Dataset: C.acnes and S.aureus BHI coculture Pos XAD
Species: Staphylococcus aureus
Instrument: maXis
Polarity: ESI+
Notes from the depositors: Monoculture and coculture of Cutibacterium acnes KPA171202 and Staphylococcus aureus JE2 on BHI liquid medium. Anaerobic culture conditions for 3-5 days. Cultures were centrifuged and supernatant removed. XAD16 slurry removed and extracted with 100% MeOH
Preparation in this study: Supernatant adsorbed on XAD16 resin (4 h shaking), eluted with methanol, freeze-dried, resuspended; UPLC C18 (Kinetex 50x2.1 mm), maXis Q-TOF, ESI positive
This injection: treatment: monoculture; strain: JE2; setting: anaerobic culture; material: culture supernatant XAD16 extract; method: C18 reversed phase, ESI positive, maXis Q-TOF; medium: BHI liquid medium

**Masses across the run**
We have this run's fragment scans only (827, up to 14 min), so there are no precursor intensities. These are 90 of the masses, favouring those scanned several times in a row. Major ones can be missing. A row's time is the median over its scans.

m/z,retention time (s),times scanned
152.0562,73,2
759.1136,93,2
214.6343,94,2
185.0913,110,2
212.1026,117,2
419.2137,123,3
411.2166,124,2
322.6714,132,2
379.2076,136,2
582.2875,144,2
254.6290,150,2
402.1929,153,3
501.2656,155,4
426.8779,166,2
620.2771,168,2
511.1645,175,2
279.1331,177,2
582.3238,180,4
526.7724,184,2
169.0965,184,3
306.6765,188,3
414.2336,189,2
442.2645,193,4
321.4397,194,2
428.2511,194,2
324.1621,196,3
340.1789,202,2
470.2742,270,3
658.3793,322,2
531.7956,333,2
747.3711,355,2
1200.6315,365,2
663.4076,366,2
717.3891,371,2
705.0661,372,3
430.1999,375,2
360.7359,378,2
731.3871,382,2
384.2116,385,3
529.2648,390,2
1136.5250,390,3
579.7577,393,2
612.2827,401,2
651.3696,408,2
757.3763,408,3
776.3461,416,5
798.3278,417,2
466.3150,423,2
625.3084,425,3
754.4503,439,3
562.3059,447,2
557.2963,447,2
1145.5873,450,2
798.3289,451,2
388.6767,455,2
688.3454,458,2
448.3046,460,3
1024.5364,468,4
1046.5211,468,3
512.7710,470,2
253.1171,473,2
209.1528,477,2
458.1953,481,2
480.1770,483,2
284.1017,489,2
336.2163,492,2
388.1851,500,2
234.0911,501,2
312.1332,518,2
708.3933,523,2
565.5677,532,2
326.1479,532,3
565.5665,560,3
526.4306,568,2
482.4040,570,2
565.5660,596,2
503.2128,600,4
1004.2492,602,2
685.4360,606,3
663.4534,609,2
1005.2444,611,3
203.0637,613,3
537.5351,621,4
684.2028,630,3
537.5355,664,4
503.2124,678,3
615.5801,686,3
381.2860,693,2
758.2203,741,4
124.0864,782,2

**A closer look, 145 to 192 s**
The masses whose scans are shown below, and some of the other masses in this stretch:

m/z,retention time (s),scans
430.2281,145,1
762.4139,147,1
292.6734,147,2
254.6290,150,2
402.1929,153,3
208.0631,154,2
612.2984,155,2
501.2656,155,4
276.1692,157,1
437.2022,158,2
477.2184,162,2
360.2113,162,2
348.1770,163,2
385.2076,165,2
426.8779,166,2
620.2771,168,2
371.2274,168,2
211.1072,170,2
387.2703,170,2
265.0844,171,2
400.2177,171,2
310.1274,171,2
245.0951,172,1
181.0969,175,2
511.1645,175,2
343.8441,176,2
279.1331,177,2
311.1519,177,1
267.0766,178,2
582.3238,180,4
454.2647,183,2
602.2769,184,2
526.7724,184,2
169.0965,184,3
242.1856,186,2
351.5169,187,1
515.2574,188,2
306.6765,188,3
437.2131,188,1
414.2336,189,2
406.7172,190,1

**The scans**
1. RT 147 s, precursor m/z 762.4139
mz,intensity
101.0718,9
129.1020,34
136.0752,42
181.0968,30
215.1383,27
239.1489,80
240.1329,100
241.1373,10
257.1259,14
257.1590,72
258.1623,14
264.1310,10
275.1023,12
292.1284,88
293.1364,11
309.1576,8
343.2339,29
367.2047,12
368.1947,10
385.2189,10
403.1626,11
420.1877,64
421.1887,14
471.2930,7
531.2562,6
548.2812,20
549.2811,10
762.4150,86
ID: Ion C35H56N9O10+, likely [M+H]+ of C35H55N9O10; structure open. (p = 0.90).
Candidates for C35H55N9O10 [M+H]+, with the chance of each: CC(C)C(NC(=O)C1CCCN1C(=O)C(CCCCN)NC(=O)C(CCC(N)=O)NC(=O)C(CCC(N)=O)NC(=O)C(N)Cc1ccc(O)cc1)C(=O)O (in silico), p=0.21 | not listed, p=0.79
Peaks: 762.4150 C35H56N9O10+ precursor | 368.1947 C21H26N3O3+ | 309.1576 C19H21N2O2+ | 293.1364 C16H21O5+ | 264.1310 C9H14N9O+ | 257.1590 C11H21N4O3+ | 240.1329 C11H18N3O3+ | 215.1383 C10H19N2O3+ | 181.0968 C9H13N2O2+ | 136.0752 C8H10NO+ | 129.1020 C6H13N2O+

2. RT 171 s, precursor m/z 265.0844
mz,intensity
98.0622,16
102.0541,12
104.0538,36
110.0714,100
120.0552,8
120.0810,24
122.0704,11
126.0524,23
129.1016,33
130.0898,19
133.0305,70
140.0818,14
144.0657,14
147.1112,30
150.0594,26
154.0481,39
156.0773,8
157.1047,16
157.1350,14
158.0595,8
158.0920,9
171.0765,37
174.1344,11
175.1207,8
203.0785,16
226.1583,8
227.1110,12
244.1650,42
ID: Low-mass fragments fit 147.1112 C6H15N2O2+, 129.1016 C6H13N2O+, 122.0704 C6H8N3+, 120.0810 C8H10N+, 102.0541 C4H8NO2+. Possible markers: 120.0810 (phenylalanine immonium).

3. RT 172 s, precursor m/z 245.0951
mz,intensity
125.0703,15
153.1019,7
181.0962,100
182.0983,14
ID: Tentatively Cyclo(L-Pro-OMet), C[S+]([O-])CCC1NC(=O)C2CCCN2C1=O or a related isomer (C10H16N2O3S, [M+H]+). (p = 0.63).
Peaks: 181.0962 C9H13N2O2+ (loss of CH4OS) | 153.1019 C8H13N2O+ (loss of C2H4O2S) | 125.0703 C6H9N2O+

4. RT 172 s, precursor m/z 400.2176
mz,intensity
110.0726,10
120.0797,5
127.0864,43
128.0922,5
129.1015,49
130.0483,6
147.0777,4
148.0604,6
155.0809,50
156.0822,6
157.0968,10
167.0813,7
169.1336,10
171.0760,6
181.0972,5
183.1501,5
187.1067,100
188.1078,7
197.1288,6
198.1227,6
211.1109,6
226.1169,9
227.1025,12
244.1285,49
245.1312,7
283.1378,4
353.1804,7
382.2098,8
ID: Ion C17H30N5O6+, likely [M+H]+ of C17H29N5O6; structure open. (p = 0.89).
Peaks: 353.1804 C16H25N4O5+ (loss of CH5NO) | 283.1378 C12H19N4O4+ | 244.1285 C10H18N3O4+ | 227.1025 C10H15N2O4+ | 226.1169 C10H16N3O3+ | 198.1227 C9H16N3O2+ | 187.1067 C8H15N2O3+ | 181.0972 C9H13N2O2+ | 171.0760 C7H11N2O3+ | 169.1336 C9H17N2O+ | 167.0813 C8H11N2O2+ | 157.0968 C7H13N2O2+ | 155.0809 C7H11N2O2+ | 130.0483 C5H8NO3+ | 129.1015 C6H13N2O+ | 127.0864 C6H11N2O+ | 120.0797 C8H10N+

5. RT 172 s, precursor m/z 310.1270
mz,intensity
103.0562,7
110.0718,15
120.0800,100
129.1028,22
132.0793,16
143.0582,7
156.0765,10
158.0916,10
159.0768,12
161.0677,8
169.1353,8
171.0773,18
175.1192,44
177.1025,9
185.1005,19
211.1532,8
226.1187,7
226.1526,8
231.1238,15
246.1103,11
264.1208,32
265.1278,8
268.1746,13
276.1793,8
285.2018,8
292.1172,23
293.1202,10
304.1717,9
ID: Ion formula probably C15H20NO6+. (p = 0.59).
Peaks: 292.1172 C15H18NO5+ (loss of H2O) | 264.1208 C14H18NO4+ (loss of CH2O2) | 246.1103 C14H16NO3+ (loss of CH2O2 + H2O) | 231.1238 C14H17NO2+• | 132.0793 C9H10N+ | 120.0800 C8H10N+

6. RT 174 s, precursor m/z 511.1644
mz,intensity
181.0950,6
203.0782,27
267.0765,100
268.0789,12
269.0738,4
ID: Appears at about the same time as scan 3, and the two masses fit one molecule, C10H16N2O3S, as [M+H]+ there and [2M+Na]+ here. That would make the ion C20H32N4NaO6S2+.
Peaks: 203.0782 C9H12N2NaO2+

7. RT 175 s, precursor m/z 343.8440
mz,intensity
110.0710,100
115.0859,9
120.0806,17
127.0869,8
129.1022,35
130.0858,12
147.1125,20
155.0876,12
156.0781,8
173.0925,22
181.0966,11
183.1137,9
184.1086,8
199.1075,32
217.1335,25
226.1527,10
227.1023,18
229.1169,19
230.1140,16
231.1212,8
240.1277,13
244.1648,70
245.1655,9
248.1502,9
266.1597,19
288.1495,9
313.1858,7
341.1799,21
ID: Low-mass fragments fit 130.0858 C6H12NO2+, 129.1022 C6H13N2O+, 120.0806 C8H10N+, 115.0859 C5H11N2O+. Possible markers: 120.0806 (phenylalanine immonium).

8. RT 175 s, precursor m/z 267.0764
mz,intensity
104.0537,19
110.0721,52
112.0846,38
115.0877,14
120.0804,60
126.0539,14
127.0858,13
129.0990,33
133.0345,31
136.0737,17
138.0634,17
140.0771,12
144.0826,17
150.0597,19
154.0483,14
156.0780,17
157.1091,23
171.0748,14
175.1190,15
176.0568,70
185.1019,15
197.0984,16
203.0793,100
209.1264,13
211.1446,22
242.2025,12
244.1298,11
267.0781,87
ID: Formula candidates: C15H11N2O3+ 0.22.

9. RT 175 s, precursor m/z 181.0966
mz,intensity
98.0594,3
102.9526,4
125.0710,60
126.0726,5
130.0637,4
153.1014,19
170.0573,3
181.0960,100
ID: Ion formula C9H13N2O2+; adduct and structure open. A better scan would help confirm this. (p = 0.96).
Peaks: 181.0960 C9H13N2O2+ precursor | 153.1014 C8H13N2O+ (loss of CO) | 125.0710 C6H9N2O+ (loss of C3H4O) | 98.0594 C5H8NO+ (loss of C4H5NO)

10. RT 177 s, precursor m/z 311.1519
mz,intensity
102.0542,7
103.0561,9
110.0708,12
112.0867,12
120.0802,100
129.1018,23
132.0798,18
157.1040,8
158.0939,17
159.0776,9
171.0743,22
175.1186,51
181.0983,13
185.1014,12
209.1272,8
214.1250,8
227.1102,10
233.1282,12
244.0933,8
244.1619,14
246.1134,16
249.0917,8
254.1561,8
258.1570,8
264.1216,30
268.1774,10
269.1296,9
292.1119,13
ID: Low-mass fragments fit 132.0798 C9H10N+, 129.1018 C6H13N2O+, 120.0802 C8H10N+, 102.0542 C4H8NO2+. Possible markers: 120.0802 (phenylalanine immonium).

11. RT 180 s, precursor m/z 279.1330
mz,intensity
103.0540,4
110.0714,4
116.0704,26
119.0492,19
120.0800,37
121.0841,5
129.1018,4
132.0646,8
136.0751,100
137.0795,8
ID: Tentatively tyrosyl-proline, NC(Cc1ccc(O)cc1)C(=O)N1CCCC1C(=O)O or a related isomer (C14H18N2O4, [M+H]+). (p = 0.52). Likely class: Carboxylic acids and derivatives.
Peaks: 136.0751 C8H10NO+ | 132.0646 C5H10NO3+ | 129.1018 C6H13N2O+ | 120.0800 C8H10N+ | 119.0492 C8H7O+ | 116.0704 C5H10NO2+ | 103.0540 C8H7+

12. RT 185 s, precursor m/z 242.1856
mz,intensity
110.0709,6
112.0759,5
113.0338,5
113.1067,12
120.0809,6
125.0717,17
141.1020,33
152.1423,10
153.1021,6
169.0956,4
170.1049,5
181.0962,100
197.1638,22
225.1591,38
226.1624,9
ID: Ion C12H24N3O2+, likely [M+H]+ of C12H23N3O2; structure open.

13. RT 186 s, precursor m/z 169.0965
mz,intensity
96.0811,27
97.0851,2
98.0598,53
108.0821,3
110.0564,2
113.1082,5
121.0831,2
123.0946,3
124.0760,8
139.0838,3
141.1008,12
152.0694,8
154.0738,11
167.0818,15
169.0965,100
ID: Ion C8H13N2O2+, likely [M+H]+ of C8H12N2O2; structure open. A better scan would help confirm this. (p = 0.91).
Candidates for C8H12N2O2 [M+H]+, with the chance of each: Cyclo(-Ala-Pro), CC1N=C(O)C2CCCN2C1=O, p=0.47 | 3-methyl-6-propan-2-ylidenepiperazine-2,5-dione, CC(C)=C1NC(=O)C(C)NC1=O, p=0.08 | CC1C(=O)NC(=O)C2CCCN12, p=0.03 | not listed, p=0.42
Peaks: 169.0965 C8H13N2O2+ precursor | 154.0738 C7H10N2O2+• | 152.0694 C8H10NO2+ (loss of NH3) | 141.1008 C7H13N2O+ (loss of CO) | 124.0760 C7H10NO+ (loss of CH3NO) | 98.0598 C5H8NO+ (loss of C3H5NO) | 96.0811 C6H10N+ (loss of C2H3NO2)

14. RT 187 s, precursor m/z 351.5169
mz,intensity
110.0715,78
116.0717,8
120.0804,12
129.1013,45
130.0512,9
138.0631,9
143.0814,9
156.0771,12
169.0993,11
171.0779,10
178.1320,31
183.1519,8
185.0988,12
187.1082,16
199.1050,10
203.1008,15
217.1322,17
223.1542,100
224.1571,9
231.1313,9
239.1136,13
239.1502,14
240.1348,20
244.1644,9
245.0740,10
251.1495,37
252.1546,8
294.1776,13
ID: Low-mass fragments fit 120.0804 C8H10N+.

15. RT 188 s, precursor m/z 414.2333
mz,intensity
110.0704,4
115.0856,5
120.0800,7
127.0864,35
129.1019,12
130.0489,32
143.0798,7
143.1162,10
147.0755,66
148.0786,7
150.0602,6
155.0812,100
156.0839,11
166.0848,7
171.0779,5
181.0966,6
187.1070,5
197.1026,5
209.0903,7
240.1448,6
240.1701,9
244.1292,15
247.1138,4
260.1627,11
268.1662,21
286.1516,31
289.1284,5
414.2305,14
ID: Tentatively CC(C)CC(NC(=O)CNC(=O)C1CCCN1)C(=O)NC(CCC(N)=O)C(=O)O or a related isomer (C18H31N5O6, [M+H]+). (p = 0.51). Likely class: Polypeptides.
Candidates for C18H31N5O6 [M+H]+, with the chance of each: CC(C)CC(NC(=O)CNC(=O)C1CCCN1)C(=O)NC(CCC(N)=O)C(=O)O, p=0.19 | CCC(C)C(NC(=O)CNC(=O)C1CCCN1)C(=O)NC(CCC(N)=O)C(=O)O (in silico), p=0.05 | not listed, p=0.76
Peaks: 414.2305 C18H32N5O6+ precursor | 286.1516 C13H22N2O5+• | 260.1627 C16H22NO2+ | 240.1701 C12H22N3O2+ | 240.1448 C10H18N5O2+ | 209.0903 C10H13N2O3+ | 197.1026 C8H13N4O2+ | 187.1070 C8H15N2O3+ | 181.0966 C9H13N2O2+ | 166.0848 C9H12NO2+ | 155.0812 C7H11N2O2+ | 147.0755 C5H11N2O3+ | 143.0798 C6H11N2O2+ | 130.0489 C5H8NO3+ | 129.1019 C6H13N2O+ | 127.0864 C6H11N2O+ | 120.0800 C8H10N+ | 115.0856 C5H11N2O+ | 110.0704 C5H8N3+

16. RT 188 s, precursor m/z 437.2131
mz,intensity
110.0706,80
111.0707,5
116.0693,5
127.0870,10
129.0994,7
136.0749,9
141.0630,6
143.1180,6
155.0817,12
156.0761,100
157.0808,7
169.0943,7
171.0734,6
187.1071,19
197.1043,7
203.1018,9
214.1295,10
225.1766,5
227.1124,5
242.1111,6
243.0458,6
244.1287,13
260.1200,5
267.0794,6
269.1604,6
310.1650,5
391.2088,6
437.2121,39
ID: Ion formula probably C19H29N6O6+. A better scan would help confirm this. (p = 0.78).
Peaks: 437.2121 C19H29N6O6+ precursor | 391.2088 C18H27N6O4+ (loss of CH2O2) | 269.1604 C12H21N4O3+ | 244.1287 C10H18N3O4+ | 243.0458 C6H7N6O5+ | 227.1124 C9H15N4O3+ | 214.1295 C8H16N5O2+ | 187.1071 C8H15N2O3+ | 156.0761 C6H10N3O2+ | 143.1180 C7H15N2O+ | 136.0749 C8H10NO+ | 116.0693 C5H10NO2+ | 110.0706 C5H8N3+

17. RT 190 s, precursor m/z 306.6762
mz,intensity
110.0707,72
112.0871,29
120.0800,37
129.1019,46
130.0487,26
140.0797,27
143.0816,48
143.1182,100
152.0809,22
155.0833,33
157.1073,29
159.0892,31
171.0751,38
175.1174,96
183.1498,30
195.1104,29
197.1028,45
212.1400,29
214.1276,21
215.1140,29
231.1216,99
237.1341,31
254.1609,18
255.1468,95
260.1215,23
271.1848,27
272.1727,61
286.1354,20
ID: Unassigned.

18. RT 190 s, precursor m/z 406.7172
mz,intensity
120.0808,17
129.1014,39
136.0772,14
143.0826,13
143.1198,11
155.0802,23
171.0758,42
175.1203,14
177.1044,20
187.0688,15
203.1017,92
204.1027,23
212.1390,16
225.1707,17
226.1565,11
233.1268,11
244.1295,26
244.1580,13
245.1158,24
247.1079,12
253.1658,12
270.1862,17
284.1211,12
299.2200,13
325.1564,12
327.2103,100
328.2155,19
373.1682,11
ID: Low-mass fragments fit 120.0808 C8H10N+. Possible markers: 120.0808 (phenylalanine immonium).

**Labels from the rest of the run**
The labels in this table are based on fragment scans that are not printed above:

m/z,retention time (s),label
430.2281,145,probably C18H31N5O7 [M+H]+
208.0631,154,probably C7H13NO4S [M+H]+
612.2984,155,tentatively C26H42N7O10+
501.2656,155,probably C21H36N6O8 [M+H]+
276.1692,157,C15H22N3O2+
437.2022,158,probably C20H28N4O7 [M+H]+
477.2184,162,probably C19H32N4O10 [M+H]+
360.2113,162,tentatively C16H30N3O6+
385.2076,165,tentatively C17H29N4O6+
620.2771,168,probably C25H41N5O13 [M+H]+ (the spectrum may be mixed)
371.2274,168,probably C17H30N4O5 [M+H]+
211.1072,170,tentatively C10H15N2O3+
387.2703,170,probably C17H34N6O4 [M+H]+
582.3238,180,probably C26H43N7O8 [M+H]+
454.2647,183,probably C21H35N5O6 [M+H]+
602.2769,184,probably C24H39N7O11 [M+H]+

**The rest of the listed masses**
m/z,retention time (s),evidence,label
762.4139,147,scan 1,probably C35H55N9O10 [M+H]+
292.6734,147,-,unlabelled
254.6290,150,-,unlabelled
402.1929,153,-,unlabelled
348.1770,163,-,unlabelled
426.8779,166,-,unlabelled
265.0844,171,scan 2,unlabelled
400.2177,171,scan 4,probably C17H29N5O6 [M+H]+
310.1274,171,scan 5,tentatively C15H20NO6+
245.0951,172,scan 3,"tentatively Cyclo(L-Pro-OMet) or an isomer, C10H16N2O3S [M+H]+"
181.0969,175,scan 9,probably C9H13N2O2+
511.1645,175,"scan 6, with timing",probably [2M+Na]+ of the molecule that gives 245.0951 (tentatively Cyclo(L-Pro-OMet) or an isomer)
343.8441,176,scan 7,unlabelled
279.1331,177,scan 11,"tentatively tyrosyl-proline or an isomer, C14H18N2O4 [M+H]+"
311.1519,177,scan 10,unlabelled
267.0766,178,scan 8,unlabelled
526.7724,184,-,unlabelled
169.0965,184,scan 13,probably C8H12N2O2 [M+H]+
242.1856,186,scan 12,probably C12H23N3O2 [M+H]+
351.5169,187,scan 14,unlabelled
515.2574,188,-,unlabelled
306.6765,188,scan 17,unlabelled
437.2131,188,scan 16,tentatively C19H29N6O6+
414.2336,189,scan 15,"tentatively CC(C)CC(NC(=O)CNC(=O)C1CCCN1)C(=O)NC(CCC(N)=O)C(=O)O or an isomer, C18H31N5O6 [M+H]+"
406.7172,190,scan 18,unlabelled

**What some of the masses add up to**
- At 172 s, 2 masses probably come from one molecule, tentatively Cyclo(L-Pro-OMet) or an isomer (C10H16N2O3S): 245.0951 [M+H]+ and 511.1645 [2M+Na]+.